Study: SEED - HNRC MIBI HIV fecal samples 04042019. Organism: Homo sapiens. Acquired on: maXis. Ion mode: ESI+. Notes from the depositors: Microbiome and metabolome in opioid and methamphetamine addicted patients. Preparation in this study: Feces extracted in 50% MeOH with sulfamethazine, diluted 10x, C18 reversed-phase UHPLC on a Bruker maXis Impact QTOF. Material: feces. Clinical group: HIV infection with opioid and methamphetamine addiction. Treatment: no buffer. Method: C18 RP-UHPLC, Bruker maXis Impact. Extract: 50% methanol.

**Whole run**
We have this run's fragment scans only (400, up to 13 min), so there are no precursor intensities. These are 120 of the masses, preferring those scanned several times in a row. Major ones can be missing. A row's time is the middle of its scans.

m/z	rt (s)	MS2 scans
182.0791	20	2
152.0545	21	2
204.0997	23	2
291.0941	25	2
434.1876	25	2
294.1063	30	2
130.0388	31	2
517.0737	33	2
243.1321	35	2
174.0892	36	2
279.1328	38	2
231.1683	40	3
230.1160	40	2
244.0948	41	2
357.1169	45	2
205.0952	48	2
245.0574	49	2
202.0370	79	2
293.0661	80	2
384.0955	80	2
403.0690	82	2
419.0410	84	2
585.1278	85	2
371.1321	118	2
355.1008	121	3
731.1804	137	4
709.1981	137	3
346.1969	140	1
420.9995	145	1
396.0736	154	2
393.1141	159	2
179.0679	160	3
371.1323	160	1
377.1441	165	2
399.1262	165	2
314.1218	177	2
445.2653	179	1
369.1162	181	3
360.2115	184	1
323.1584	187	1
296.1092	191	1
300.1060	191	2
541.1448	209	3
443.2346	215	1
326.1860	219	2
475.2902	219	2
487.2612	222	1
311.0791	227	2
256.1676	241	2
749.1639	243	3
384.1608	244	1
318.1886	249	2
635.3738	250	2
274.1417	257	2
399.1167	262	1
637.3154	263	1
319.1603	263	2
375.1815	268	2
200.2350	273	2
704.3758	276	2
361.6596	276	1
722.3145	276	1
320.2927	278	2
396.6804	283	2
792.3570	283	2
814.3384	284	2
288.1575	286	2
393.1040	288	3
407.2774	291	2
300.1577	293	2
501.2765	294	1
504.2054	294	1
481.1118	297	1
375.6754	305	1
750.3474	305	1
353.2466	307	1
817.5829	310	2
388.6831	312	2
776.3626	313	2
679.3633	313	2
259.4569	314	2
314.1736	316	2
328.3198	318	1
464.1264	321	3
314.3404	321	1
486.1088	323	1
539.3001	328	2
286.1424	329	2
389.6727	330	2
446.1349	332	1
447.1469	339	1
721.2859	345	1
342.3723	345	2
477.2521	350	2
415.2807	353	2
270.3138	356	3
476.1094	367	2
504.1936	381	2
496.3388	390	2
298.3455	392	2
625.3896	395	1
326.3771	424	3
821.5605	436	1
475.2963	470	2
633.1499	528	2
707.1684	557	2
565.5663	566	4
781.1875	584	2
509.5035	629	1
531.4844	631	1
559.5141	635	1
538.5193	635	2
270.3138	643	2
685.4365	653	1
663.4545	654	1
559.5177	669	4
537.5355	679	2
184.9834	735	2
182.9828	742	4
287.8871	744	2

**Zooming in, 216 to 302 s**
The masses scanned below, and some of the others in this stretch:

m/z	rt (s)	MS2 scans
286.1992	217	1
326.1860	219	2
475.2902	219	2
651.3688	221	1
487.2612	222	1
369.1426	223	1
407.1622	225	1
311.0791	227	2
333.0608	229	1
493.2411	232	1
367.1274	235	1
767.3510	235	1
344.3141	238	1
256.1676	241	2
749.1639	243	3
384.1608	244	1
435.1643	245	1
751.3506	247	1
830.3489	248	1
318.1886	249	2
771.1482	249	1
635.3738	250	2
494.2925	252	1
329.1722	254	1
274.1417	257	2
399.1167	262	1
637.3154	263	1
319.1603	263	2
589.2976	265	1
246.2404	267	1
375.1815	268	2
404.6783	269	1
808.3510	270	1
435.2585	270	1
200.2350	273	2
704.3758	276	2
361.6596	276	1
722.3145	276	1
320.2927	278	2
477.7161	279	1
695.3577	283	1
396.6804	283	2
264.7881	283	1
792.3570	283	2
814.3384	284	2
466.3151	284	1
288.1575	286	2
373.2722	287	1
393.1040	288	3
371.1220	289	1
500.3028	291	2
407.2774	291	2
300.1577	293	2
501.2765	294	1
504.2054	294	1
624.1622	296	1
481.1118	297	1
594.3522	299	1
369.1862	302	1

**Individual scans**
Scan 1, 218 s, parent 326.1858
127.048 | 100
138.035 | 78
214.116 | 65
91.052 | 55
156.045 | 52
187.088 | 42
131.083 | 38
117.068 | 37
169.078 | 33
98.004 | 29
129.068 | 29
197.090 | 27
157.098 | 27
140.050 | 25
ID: Unassigned.

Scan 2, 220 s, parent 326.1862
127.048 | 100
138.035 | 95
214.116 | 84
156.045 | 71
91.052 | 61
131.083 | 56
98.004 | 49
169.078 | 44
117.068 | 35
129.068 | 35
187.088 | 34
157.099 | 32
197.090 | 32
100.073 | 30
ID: By mass alone: 157.099 C12H13+, 117.068 C9H9+.

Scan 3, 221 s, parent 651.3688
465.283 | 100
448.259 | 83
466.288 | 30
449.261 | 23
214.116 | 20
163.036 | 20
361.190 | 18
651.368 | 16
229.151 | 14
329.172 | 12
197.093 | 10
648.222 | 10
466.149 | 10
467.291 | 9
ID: Ion C35H51N6O4S+, likely [M+H]+ of C35H50N6O4S; structure open. Estimated probability 0.86.
Ranked candidates for C35H50N6O4S [M+H]+: 27% CC(CO)c1nc(CN(C)C(=O)NC(CCN2CCOCC2)C(=O)NC(CCC(N)Cc2ccccc2)Cc2ccccc2)cs1 | 7% CN(Cc1csc(C(C)(C)O)n1)C(=O)NC(CCN1CCOCC1)C(=O)NC(CCC(N)Cc1ccccc1)Cc1ccccc1 | 66% something else
Peak assignments: 214.116 C9H16N3O3+ | 229.151 C11H21N2O3+ | 466.149 C23H24N5O4S+ (C12H27N lost) | 651.368 precursor

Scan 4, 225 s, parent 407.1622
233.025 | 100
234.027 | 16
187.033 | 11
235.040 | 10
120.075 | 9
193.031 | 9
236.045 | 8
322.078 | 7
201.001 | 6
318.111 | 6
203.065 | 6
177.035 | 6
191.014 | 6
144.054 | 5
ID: Ion C20H27N2O5S+, likely [M+H]+ of C20H26N2O5S; structure open. Estimated probability 0.89. Class: Carboxylic acids and derivatives. This scan alone may not settle the call.
Peak assignments: 177.035 C10H9OS+ | 187.033 C6H7N2O5+ | 191.014 C10H7O2S+ | 193.031 C10H9O2S+ | 203.065 C7H11N2O5+ | 233.025 C12H9O3S+ (C8H18N2O2 lost) | 235.040 C12H11O3S+ (C8H16N2O2 lost) | 318.111 C17H20NO3S+ (C3H7NO2 lost)

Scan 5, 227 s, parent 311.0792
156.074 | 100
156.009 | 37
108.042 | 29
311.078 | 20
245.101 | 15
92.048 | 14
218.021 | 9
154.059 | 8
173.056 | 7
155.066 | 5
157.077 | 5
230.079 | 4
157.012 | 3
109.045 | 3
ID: Likely Sulfadimethoxine, COc1cc(NS(=O)(=O)c2ccc(N)cc2)nc(OC)n1 (C12H14N4O4S, [M+H]+). Estimated probability 0.79. Class: Benzene and substituted derivatives.
Ranked candidates for C12H14N4O4S [M+H]+: 79% Sulfadimethoxine, COc1cc(NS(=O)(=O)c2ccc(N)cc2)nc(OC)n1 | 9% sulphamoprine, COc1cc(OC)nc(NS(=O)(=O)c2ccc(N)cc2)n1 | 5% Sulfadoxine, COc1ncnc(NS(=O)(=O)c2ccc(N)cc2)c1OC | 7% something else
Peak assignments: 92.048 C6H6N+ | 154.059 C6H8N3O2+ (C6H7NO2S lost) | 156.009 C6H6NO2S+ (C6H9N3O2 lost) | 156.074 C6H10N3O2+ (C6H5NO2S lost) | 218.021 C6H8N3O4S+ (C6H7N lost) | 245.101 C12H13N4O2+ (H2O2S lost) | 311.078 precursor

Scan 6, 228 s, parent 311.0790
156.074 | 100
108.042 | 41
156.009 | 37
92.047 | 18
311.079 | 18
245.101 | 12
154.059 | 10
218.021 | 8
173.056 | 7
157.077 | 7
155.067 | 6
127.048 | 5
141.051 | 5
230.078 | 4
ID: Likely Sulfadimethoxine, COc1cc(NS(=O)(=O)c2ccc(N)cc2)nc(OC)n1 (C12H14N4O4S, [M+H]+). Estimated probability 0.79. Class: Benzene and substituted derivatives.
Ranked candidates for C12H14N4O4S [M+H]+: 79% Sulfadimethoxine, COc1cc(NS(=O)(=O)c2ccc(N)cc2)nc(OC)n1 | 9% sulphamoprine, COc1cc(OC)nc(NS(=O)(=O)c2ccc(N)cc2)n1 | 5% Sulfadoxine, COc1ncnc(NS(=O)(=O)c2ccc(N)cc2)c1OC | 7% something else
Peak assignments: 92.047 C6H6N+ | 127.048 C5H7N2O2+ (C7H8N2O2S lost) | 154.059 C6H8N3O2+ (C6H7NO2S lost) | 156.009 C6H6NO2S+ (C6H9N3O2 lost) | 156.074 C6H10N3O2+ (C6H5NO2S lost) | 218.021 C6H8N3O4S+ (C6H7N lost) | 245.101 C12H13N4O2+ (H2O2S lost) | 311.079 precursor

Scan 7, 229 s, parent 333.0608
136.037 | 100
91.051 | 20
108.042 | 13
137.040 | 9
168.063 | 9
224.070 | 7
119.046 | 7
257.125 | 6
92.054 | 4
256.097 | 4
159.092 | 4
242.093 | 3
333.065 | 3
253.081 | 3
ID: Appears at about the same time as scan 5, and the two masses fit one molecule, C12H14N4O4S, as [M+H]+ there and [M+Na]+ here. Likely Sulfadimethoxine, COc1cc(NS(=O)(=O)c2ccc(N)cc2)nc(OC)n1 (C12H14N4O4S, [M+Na]+). This ion alone may not settle the call. Estimated probability 0.74.
Peak assignments: 119.046 C6H8NaO+ | 168.063 C8H10NO3+ (C4H4N3NaOS lost)

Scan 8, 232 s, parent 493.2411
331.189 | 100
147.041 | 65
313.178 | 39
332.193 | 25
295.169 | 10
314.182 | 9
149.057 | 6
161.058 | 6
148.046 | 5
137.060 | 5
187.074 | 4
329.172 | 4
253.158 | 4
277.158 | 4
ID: Ion C26H37O9+, likely [M+H]+ of C26H36O9; structure open. Estimated probability 0.75.
Peak assignments: 137.060 C8H9O2+ | 147.041 C9H7O2+ | 149.057 C9H9O2+ | 161.058 C10H9O2+ | 187.074 C12H11O2+ | 313.178 C20H25O3+ (C6H12O6 lost) | 329.172 C20H25O4+ (C6H12O5 lost) | 331.189 C20H27O4+ (C6H10O5 lost)

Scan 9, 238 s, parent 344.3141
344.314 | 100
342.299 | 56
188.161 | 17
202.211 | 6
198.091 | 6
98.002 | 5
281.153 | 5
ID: Ion C20H42NO3+, likely [M+H]+ of C20H41NO3; structure open.

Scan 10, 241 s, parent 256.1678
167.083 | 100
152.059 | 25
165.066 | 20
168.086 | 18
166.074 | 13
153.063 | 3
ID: Formula candidates: C17H22NO+, score 0.49.

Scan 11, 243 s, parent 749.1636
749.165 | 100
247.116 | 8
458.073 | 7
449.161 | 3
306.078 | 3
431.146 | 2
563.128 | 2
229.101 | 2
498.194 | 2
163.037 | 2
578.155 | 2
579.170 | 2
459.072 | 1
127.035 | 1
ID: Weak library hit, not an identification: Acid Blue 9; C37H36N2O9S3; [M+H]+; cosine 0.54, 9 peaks.

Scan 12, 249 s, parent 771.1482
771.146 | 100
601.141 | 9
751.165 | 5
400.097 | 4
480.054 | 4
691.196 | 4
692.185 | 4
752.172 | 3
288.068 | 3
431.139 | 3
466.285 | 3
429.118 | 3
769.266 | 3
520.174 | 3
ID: [M+Na]+ of C37H36N2O9S3; best candidate, uncertain: Acid Blue 9, CCN(Cc1cccc(S(=O)(=O)O)c1)c1ccc(C(=C2C=CC(=[N+](CC)Cc3cccc(S(=O)(=O)[O-])c3)C=C2)c2ccccc2S(=O)(=O)O)cc1. This ion alone may not settle the call. Estimated probability 0.54.
Peak assignments: 691.196 C37H36N2NaO8S+ (OS2 lost) | 692.185 C37H35NNaO9S+ (HNS2 lost) | 771.146 precursor

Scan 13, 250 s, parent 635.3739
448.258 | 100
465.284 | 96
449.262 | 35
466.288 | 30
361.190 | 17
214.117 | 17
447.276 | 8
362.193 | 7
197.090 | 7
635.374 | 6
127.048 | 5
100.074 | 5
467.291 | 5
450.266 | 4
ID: Likely CC(C)c1nc(CN(C)C(=O)NC(CCN2CCOCC2)C(=O)NC(CCC(N)Cc2ccccc2)Cc2ccccc2)cs1 (C35H50N6O3S, [M+H]+). Estimated probability 0.77. Class: Carboxylic acids and derivatives.
Ranked candidates for C35H50N6O3S [M+H]+: 77% CC(C)c1nc(CN(C)C(=O)NC(CCN2CCOCC2)C(=O)NC(CCC(N)Cc2ccccc2)Cc2ccccc2)cs1 | 23% something else
Peak assignments: 100.074 C5H10NO+ methylene-morpholinium | 127.048 C5H7N2O2+ | 197.090 C9H13N2O3+ | 214.117 C9H16N3O3+ | 635.374 precursor

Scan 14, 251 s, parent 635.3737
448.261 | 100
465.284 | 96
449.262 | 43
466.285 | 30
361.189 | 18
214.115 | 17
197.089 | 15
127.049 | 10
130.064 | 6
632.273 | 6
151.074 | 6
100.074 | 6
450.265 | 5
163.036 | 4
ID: Likely CC(C)c1nc(CN(C)C(=O)NC(CCN2CCOCC2)C(=O)NC(CCC(N)Cc2ccccc2)Cc2ccccc2)cs1 (C35H50N6O3S, [M+H]+). Estimated probability 0.75. Class: Carboxylic acids and derivatives.
Ranked candidates for C35H50N6O3S [M+H]+: 75% CC(C)c1nc(CN(C)C(=O)NC(CCN2CCOCC2)C(=O)NC(CCC(N)Cc2ccccc2)Cc2ccccc2)cs1 | 25% something else
Peak assignments: 100.074 C5H10NO+ methylene-morpholinium | 127.049 C5H7N2O2+ | 130.064 C9H8N+ | 163.036 C9H7O3+ | 197.089 C9H13N2O3+

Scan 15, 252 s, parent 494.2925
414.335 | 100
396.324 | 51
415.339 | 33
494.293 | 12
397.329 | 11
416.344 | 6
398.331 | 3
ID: Ion C27H44NO5S+, likely [M+H]+ of C27H43NO5S; structure open. Estimated probability 0.81.
Peak assignments: 396.324 C27H42NO+ (H2O4S lost) | 414.335 C27H44NO2+ (SO3 lost) | 494.293 precursor

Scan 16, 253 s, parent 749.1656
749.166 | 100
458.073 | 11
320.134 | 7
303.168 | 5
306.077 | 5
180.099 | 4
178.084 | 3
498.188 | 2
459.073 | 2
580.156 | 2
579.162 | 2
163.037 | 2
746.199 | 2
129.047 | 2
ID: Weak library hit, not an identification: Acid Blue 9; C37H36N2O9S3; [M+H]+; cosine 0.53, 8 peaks.

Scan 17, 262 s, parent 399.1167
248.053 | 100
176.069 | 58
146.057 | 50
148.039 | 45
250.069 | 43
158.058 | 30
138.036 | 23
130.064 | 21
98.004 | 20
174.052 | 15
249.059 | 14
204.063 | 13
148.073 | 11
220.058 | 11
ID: Best ion formula, uncertain: C20H19N2O7+. Estimated probability 0.56.
Peak assignments: 130.064 C9H8N+ | 146.057 C9H8NO+ | 148.039 C8H6NO2+ | 158.058 C10H8NO+ | 174.052 C10H8NO2+ | 176.069 C10H10NO2+ | 204.063 C11H10NO3+ (C9H9NO4 lost) | 220.058 C11H10NO4+ (C9H9NO3 lost) | 248.053 C12H10NO5+ (C8H9NO2 lost) | 250.069 C12H12NO5+ (C8H7NO2 lost)

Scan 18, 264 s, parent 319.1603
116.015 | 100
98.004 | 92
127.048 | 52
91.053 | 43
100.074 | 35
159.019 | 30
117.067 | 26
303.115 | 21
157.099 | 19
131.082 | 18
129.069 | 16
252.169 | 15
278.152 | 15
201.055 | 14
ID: By mass alone: 91.053 C7H7+.

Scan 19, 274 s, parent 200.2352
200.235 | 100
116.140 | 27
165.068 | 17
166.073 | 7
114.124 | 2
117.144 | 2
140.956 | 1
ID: Best ion formula, uncertain: C13H30N+. This scan alone may not settle the call.

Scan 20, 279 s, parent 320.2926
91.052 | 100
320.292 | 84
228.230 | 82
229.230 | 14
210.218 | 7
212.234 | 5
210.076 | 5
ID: Composition C21H38NO+; not identified further. This scan alone may not settle the call.

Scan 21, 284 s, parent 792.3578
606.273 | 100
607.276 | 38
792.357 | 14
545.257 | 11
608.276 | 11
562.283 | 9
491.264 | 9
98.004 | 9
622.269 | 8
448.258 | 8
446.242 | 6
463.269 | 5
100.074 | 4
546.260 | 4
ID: [M+H]+ of C40H53N7O6S2; best candidate, uncertain: CN(Cc1csc(C(C)(C)O)n1)C(=O)NC(CCN1CCOCC1)C(=O)NC(CCC(Cc1ccccc1)NC(=O)OCc1cncs1)Cc1ccccc1. Estimated probability 0.60. Class: Carboxylic acids and derivatives.
Ranked candidates for C40H53N7O6S2 [M+H]+: 60% CN(Cc1csc(C(C)(C)O)n1)C(=O)NC(CCN1CCOCC1)C(=O)NC(CCC(Cc1ccccc1)NC(=O)OCc1cncs1)Cc1ccccc1 | 4% CC(CO)c1nc(CN(C)C(=O)NC(CCN2CCOCC2)C(=O)NC(CCC(Cc2ccccc2)NC(=O)OCc2cncs2)Cc2ccccc2)cs1 (in silico) | 36% something else
Peak assignments: 98.004 C4H4NS+ | 792.357 precursor

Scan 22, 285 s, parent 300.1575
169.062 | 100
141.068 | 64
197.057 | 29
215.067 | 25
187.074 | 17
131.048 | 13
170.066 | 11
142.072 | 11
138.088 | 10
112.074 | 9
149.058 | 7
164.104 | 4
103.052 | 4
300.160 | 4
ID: Composition C18H22NO3+; not identified further. Estimated probability 1.00.
Peak assignments: 112.074 C6H10NO+ (C12H12O2 lost) | 131.048 C9H7O+ (C9H15NO2 lost) | 141.068 C11H9+ (C7H13NO3 lost) | 149.058 C9H9O2+ (C9H13NO lost) | 169.062 C12H9O+ (C6H13NO2 lost) | 187.074 C12H11O2+ (C6H11NO lost) | 197.057 C13H9O2+ (C5H13NO lost) | 215.067 C13H11O3+ (C5H11N lost) | 300.160 precursor

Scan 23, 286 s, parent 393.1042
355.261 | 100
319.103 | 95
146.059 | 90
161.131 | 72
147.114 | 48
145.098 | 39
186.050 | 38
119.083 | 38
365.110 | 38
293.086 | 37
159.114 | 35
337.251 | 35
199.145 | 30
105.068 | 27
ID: Neutral losses: C2H2O3 to 319.103. By mass alone: 161.131 C12H17+.

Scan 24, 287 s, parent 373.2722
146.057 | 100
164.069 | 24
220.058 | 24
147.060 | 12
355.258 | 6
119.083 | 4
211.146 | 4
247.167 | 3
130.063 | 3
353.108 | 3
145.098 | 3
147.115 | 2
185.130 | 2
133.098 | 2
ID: Best ion formula, uncertain: C24H37O3+. Much of the strong signal is not assigned to this ion.

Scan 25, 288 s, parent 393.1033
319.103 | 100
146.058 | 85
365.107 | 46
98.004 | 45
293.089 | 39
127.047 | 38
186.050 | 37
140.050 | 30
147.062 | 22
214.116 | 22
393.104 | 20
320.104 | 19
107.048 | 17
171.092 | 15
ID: Neutral losses: CO to 365.107, C2H2O3 to 319.103.

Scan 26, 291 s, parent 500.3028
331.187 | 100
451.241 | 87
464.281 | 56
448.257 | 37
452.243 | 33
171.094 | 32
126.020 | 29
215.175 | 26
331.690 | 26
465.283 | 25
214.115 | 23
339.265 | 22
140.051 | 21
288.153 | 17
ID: Best ion formula, uncertain: C26H46NO6S+.

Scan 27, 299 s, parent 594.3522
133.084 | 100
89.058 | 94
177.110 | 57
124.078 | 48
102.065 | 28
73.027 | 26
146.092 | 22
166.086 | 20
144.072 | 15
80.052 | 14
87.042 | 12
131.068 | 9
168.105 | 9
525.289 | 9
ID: By mass alone: 89.058 C4H9O2+, 73.027 C3H5O2+.

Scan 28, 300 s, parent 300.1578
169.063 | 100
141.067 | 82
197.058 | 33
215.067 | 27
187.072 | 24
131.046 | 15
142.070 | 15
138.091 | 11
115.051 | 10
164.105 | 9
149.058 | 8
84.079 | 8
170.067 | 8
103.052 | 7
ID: [M+H]+ of C18H21NO3; best candidate, uncertain: O=C(C=CC=CC=Cc1ccc(O)c(O)c1)N1CCCCC1. Estimated probability 0.68.
Ranked candidates for C18H21NO3 [M+H]+: 68% O=C(C=CC=CC=Cc1ccc(O)c(O)c1)N1CCCCC1 | 32% something else
Peak assignments: 84.079 C5H10N+ | 103.052 C8H7+ (C10H15NO3 lost) | 138.091 C8H12NO+ (C10H10O2 lost) | 141.067 C11H9+ (C7H13NO3 lost) | 149.058 C9H9O2+ (C9H13NO lost) | 164.105 C10H14NO+ (C8H8O2 lost) | 169.063 C12H9O+ (C6H13NO2 lost) | 197.058 C13H9O2+ (C5H13NO lost) | 215.067 C13H11O3+ (C5H11N lost)

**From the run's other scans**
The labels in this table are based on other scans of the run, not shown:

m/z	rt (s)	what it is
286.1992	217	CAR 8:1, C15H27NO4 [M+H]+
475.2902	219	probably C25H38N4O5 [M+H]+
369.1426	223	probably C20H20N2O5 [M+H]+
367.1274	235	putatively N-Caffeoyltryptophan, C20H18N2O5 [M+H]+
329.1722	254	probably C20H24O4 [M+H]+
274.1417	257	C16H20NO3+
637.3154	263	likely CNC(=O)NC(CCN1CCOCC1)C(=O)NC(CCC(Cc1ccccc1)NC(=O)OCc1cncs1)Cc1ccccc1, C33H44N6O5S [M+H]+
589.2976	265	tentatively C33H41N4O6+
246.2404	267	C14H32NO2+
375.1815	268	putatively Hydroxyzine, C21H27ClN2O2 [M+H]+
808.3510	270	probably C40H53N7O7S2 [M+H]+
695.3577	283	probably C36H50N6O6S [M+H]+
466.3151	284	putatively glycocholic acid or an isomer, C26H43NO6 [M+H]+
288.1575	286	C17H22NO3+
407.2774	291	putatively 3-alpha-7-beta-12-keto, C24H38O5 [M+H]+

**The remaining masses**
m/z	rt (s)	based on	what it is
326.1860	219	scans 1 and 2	unknown
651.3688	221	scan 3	probably C35H50N6O4S [M+H]+
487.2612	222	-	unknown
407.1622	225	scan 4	probably C20H26N2O5S [M+H]+
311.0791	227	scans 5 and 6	likely Sulfadimethoxine, C12H14N4O4S [M+H]+, often an added standard
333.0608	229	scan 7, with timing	probably [M+Na]+ of the molecule that gives 311.0791 (likely Sulfadimethoxine), often an added standard
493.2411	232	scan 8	probably C26H36O9 [M+H]+
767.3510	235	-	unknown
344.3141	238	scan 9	probably C20H41NO3 [M+H]+
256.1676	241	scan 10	unknown
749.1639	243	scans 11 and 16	unknown
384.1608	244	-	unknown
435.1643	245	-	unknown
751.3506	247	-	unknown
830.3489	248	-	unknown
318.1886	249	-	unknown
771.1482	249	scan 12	tentatively Acid Blue 9, C37H36N2O9S3 [M+Na]+, usually a lab contaminant
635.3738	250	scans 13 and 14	likely CC(C)c1nc(CN(C)C(=O)NC(CCN2CCOCC2)C(=O)NC(CCC(N)Cc2ccccc2)Cc2ccccc2)cs1, C35H50N6O3S [M+H]+
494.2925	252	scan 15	probably C27H43NO5S [M+H]+
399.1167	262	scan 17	tentatively C20H19N2O7+
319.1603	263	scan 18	unknown
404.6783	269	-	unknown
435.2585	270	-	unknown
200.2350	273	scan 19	tentatively C13H30N+
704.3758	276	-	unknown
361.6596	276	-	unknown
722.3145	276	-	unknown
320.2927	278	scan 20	probably C21H38NO+
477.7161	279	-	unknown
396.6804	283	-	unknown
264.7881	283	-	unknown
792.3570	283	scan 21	tentatively CN(Cc1csc(C(C)(C)O)n1)C(=O)NC(CCN1CCOCC1)C(=O)NC(CCC(Cc1ccccc1)NC(=O)OCc1cncs1)Cc1ccccc1, C40H53N7O6S2 [M+H]+
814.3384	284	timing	probably [M+Na]+ of the molecule that gives 792.3570 (C40H53N7O6S2)
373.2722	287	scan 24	tentatively C24H37O3+ (the spectrum may be mixed)
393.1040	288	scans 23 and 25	unknown
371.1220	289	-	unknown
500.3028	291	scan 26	tentatively C26H46NO6S+
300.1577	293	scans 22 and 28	tentatively O=C(C=CC=CC=Cc1ccc(O)c(O)c1)N1CCCCC1, C18H21NO3 [M+H]+
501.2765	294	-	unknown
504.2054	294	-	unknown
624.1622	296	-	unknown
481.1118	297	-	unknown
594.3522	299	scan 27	unknown
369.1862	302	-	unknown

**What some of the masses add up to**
- At 227 s, 2 masses probably come from one molecule, likely Sulfadimethoxine (C12H14N4O4S), often an added standard: 311.0791 [M+H]+ and 333.0608 [M+Na]+.
- At 283 s, 2 masses probably come from one molecule, tentatively CN(Cc1csc(C(C)(C)O)n1)C(=O)NC(CCN1CCOCC1)C(=O)NC(CCC(Cc1ccccc1)NC(=O)OCc1cncs1)Cc1ccccc1 (C40H53N7O6S2): 792.3570 [M+H]+ and 814.3384 [M+Na]+.